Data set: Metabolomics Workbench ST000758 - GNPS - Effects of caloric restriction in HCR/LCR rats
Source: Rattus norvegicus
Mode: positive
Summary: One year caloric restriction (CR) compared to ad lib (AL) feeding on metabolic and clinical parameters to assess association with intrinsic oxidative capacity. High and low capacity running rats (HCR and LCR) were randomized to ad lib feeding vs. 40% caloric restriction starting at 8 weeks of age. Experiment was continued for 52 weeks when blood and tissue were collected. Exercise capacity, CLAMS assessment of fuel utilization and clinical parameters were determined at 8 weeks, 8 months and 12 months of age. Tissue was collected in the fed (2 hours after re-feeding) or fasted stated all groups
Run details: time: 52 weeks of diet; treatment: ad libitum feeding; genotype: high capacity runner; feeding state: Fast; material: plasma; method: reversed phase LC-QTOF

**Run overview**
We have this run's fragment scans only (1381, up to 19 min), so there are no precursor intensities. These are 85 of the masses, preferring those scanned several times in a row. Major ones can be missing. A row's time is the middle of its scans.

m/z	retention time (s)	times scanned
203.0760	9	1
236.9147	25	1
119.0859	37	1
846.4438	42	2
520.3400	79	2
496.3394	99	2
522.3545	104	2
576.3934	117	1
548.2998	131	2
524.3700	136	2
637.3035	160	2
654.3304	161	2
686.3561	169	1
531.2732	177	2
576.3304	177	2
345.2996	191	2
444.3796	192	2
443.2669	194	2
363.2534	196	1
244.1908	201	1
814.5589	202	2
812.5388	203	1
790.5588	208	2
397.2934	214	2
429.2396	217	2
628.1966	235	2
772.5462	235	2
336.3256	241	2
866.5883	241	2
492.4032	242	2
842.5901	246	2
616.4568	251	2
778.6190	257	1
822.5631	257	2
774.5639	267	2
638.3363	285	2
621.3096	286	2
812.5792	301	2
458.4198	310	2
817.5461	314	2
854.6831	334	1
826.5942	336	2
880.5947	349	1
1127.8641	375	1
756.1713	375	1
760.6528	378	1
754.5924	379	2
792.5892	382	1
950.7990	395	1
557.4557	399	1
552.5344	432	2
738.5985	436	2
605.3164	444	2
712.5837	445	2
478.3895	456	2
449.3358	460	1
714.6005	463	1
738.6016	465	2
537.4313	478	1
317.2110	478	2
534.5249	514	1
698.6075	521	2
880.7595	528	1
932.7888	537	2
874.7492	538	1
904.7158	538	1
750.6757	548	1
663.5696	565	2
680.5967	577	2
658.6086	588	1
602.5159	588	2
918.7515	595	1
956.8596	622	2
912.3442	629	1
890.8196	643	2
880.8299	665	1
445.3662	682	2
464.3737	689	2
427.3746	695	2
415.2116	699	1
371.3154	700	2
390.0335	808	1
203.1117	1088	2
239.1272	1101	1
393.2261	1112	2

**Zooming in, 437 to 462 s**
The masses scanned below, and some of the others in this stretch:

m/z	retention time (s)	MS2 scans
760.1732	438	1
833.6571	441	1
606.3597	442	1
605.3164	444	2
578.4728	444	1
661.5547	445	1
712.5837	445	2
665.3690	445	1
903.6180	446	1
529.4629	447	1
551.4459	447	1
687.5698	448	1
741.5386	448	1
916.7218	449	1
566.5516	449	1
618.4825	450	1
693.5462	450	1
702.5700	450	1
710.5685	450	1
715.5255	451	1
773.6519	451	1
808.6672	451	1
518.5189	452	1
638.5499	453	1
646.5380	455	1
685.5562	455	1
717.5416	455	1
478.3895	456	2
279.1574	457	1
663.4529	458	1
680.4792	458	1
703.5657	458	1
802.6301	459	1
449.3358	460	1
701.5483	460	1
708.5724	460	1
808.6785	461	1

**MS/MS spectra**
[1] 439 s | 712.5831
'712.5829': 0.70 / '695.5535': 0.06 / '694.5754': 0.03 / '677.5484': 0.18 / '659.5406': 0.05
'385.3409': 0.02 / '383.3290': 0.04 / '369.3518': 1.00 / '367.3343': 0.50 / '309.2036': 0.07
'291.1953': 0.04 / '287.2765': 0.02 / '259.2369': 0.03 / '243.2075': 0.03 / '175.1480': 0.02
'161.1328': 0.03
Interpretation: Neutral losses: H2O + NH3 to 677.5484.

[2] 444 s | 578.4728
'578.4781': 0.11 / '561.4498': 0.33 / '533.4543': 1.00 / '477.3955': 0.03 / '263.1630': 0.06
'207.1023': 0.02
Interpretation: Neutral losses: NH3 to 561.4498, CH3NO to 533.4543. Tentative formulas, best first: C30H64N3O7+, score 0.21.

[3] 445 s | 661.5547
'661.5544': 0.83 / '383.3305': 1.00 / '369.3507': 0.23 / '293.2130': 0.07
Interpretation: Best ion formula, uncertain: C45H73O3+. This ion alone may not settle the call.
Fragment ions:
- m/z 661.5544 C45H73O3+ (precursor)
- m/z 383.3305 C27H43O+
- m/z 369.3507 C27H45+
- m/z 293.2130 C18H29O3+

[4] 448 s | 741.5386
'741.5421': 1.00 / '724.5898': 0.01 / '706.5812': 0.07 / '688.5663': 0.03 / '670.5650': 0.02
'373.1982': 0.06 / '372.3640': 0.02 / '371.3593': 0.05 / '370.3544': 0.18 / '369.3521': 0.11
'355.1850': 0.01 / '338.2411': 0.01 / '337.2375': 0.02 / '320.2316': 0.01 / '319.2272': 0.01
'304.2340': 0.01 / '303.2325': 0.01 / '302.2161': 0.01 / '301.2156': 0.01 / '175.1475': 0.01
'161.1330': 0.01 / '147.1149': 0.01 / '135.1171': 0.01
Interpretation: Best ion formula, uncertain: C47H74NaO5+. This ion alone may not settle the call.

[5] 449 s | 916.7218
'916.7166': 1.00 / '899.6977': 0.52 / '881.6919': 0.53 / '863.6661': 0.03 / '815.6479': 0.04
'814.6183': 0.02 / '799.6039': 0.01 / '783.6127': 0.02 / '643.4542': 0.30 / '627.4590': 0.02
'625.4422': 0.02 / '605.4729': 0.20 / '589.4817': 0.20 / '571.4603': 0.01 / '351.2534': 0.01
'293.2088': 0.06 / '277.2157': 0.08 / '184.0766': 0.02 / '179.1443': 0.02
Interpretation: Neutral losses: NH3 to 899.6977, H2O + NH3 to 881.6919.

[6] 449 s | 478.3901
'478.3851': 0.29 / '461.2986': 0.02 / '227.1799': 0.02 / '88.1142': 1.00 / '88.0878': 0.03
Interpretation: Best ion formula, uncertain: C29H52NO4+. A better scan would help confirm this. Some main peaks are unassigned, so the spectrum may be mixed.

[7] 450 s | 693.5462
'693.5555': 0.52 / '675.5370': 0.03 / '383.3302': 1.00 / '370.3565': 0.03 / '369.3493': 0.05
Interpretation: Tentative formulas, best first: C44H74N2O2P+, score 0.11.

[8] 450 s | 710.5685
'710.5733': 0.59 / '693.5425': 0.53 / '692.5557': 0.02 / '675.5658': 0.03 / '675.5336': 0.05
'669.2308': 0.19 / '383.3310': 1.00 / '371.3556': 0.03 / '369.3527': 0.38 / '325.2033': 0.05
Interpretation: C45H76NO5+; most likely C45H72O5 as [M+NH4]+. No structure assigned.
Fragment ions:
- m/z 710.5733 C45H76NO5+ (precursor)
- m/z 675.5336 C45H71O4+
- m/z 383.3310 C27H43O+
- m/z 369.3527 C27H45+
- m/z 325.2033 C18H29O5+

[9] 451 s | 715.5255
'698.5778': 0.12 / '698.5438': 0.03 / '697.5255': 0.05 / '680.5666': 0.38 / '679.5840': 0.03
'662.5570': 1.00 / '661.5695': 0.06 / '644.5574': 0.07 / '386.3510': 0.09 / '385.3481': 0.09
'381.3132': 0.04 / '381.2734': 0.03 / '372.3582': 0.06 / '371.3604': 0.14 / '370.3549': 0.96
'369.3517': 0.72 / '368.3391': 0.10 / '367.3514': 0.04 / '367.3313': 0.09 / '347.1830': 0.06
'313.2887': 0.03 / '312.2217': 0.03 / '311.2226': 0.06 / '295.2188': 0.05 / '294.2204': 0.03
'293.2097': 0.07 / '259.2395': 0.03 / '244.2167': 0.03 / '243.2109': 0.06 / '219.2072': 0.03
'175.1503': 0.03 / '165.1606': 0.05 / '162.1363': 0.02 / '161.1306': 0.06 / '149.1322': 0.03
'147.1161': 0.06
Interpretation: Elutes with scan 8, and the two masses fit one molecule, C45H72O5, as [M+NH4]+ there and [M+Na]+ here. So this ion is probably C45H72NaO5+.

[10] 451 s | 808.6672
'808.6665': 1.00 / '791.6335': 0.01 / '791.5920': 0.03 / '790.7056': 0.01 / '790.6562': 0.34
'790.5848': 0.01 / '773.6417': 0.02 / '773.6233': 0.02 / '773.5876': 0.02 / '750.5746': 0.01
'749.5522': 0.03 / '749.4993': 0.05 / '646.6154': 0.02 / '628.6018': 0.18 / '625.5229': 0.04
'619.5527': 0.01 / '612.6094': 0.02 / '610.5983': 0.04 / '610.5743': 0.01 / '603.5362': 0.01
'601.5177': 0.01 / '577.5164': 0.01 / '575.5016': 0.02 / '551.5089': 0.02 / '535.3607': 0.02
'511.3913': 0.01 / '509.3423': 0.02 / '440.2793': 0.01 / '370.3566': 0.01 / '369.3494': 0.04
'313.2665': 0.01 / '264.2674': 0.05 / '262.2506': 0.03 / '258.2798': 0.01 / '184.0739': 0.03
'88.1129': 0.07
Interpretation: Tentatively the lipid HexCer 42:2;O3 (C48H91NO9, [M+H-H2O]+). A better scan would help confirm this.
Fragment ions:
- m/z 808.6665 C48H90NO8+ (precursor)
- m/z 790.6562 C48H88NO7+
- m/z 646.6154 C42H80NO3+
- m/z 612.6094 C42H78NO+
- m/z 258.2798 C16H36NO+
- m/z 88.1129 C5H14N+

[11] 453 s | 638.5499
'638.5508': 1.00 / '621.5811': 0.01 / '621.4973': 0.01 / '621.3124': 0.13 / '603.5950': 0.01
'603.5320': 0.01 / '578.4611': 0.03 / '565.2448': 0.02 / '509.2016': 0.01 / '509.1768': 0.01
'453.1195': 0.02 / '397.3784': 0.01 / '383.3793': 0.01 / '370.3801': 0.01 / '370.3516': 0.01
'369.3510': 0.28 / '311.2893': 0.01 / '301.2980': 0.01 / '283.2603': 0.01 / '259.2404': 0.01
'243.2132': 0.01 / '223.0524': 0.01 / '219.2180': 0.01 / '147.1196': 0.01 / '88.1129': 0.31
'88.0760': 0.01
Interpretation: Composition C42H72NO3+; not identified further.
Fragment ions:
- m/z 638.5508 C42H72NO3+ (precursor)
- m/z 369.3510 C27H45+

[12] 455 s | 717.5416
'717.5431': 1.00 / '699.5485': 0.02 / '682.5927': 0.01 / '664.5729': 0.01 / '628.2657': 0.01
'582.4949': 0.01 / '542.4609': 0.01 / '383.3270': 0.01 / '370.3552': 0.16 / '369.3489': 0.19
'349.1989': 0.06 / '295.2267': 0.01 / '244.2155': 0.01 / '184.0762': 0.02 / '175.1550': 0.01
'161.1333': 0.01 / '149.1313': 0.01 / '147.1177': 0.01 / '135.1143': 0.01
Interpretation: C45H74NaO5+; most likely C45H74O5 as [M+Na]+. No structure assigned. This ion alone may not settle the call.
Fragment ions:
- m/z 717.5431 C45H74NaO5+ (precursor)
- m/z 349.1989 C18H30NaO5+
- m/z 147.1177 C11H15+

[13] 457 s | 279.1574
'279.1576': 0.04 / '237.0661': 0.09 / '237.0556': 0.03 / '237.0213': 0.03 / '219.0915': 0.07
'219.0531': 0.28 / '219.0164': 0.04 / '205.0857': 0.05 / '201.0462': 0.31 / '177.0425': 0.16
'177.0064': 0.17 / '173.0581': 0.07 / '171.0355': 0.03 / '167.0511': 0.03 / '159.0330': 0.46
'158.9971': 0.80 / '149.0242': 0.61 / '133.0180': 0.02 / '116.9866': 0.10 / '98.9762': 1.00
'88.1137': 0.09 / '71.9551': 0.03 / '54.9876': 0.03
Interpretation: Likely calcium adduct ion: CaC10H27N2O4+.

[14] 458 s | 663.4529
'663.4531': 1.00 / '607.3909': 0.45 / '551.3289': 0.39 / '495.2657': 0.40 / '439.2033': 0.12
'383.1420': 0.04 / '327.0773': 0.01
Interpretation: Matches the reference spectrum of Tris(2,4-di-tert-butylphenyl)phosphate. Formula C42H63O4P, ion [M+H]+, structure CC(C)(C)c1ccc(OP(=O)(Oc2ccc(C(C)(C)C)cc2C(C)(C)C)Oc2ccc(C(C)(C)C)cc2C(C)(C)C)c(C(C)(C)C)c1. A positional isomer or stereoisomer could give the same spectrum.
Fragment ions:
- m/z 663.4531 C42H64O4P+ (precursor)
- m/z 607.3909 C38H56O4P+
- m/z 551.3289 C34H48O4P+
- m/z 495.2657 C30H40O4P+
- m/z 439.2033 C26H32O4P+
- m/z 383.1420 C22H24O4P+

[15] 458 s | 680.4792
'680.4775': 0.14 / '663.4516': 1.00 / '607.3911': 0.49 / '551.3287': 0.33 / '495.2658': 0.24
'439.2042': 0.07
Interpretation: Comes out with scan 14, and together they fit one molecule, C42H63O4P, as [M+H]+ there and [M+NH4]+ here. So this ion is probably C42H67NO4P+.
Fragment ions:
- m/z 680.4775 C42H67NO4P+ (precursor)
- m/z 607.3911 C38H56O4P+
- m/z 551.3287 C34H48O4P+
- m/z 495.2658 C30H40O4P+
- m/z 439.2042 C26H32O4P+

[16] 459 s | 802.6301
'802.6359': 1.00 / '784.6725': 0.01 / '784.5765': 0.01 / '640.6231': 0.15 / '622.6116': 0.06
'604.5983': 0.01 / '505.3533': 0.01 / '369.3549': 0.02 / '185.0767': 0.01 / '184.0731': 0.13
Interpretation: [M+H]+ of PC 37:1, C45H88NO8P (rule-based lipid annotation).
Fragment ions:
- m/z 802.6359 C45H89NO8P+ (precursor)
- m/z 640.6231 C40H82NO4+
- m/z 622.6116 C40H80NO3+
- m/z 184.0731 C5H15NO4P+

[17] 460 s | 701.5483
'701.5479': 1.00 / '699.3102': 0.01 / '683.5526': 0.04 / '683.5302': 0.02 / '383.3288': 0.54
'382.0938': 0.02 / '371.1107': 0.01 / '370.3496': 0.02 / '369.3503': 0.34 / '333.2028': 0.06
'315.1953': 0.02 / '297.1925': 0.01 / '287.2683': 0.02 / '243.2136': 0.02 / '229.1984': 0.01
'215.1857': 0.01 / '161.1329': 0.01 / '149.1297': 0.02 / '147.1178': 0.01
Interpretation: Best ion formula, uncertain: C47H73O4+. A better scan would help confirm this.

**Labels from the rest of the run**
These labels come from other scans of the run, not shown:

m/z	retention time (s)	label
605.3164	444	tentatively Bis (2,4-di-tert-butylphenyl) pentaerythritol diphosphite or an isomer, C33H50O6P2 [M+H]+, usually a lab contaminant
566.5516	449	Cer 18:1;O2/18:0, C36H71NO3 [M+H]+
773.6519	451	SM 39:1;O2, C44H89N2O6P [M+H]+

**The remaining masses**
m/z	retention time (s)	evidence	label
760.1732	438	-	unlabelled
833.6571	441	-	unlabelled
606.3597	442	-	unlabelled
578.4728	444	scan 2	unlabelled
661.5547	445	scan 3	tentatively C45H73O3+
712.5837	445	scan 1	unlabelled
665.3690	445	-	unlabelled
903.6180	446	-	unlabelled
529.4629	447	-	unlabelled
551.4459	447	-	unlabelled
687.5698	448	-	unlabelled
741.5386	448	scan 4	tentatively C47H74NaO5+
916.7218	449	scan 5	unlabelled
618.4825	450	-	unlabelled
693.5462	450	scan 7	unlabelled
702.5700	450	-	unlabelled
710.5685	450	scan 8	probably C45H72O5 [M+NH4]+
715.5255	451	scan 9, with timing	probably [M+Na]+ of the molecule that gives 710.5685 (C45H72O5)
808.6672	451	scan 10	tentatively HexCer 42:2;O3, C48H91NO9 [M+H-H2O]+
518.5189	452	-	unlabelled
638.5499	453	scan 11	C42H72NO3+
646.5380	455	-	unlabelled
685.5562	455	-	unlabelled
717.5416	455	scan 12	probably C45H74O5 [M+Na]+
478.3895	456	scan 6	tentatively C29H52NO4+ (the spectrum may be mixed)
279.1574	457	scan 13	probably a calcium adduct ion
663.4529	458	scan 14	putatively Tris(2,4-di-tert-butylphenyl)phosphate, C42H63O4P [M+H]+, usually a lab contaminant
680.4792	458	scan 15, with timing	probably [M+NH4]+ of the molecule that gives 663.4529 (putatively Tris(2,4-di-tert-butylphenyl)phosphate), usually a lab contaminant
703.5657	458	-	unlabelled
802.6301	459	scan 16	PC 37:1, C45H88NO8P [M+H]+
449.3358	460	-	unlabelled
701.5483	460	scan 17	tentatively C47H73O4+
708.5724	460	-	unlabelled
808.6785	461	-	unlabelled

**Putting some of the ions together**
- At 450 s, 2 masses probably come from one molecule, C45H72O5: 710.5685 [M+NH4]+ and 715.5255 [M+Na]+.
- At 458 s, 2 masses probably come from one molecule, putatively Tris(2,4-di-tert-butylphenyl)phosphate (C42H63O4P), usually a lab contaminant: 663.4529 [M+H]+ and 680.4792 [M+NH4]+.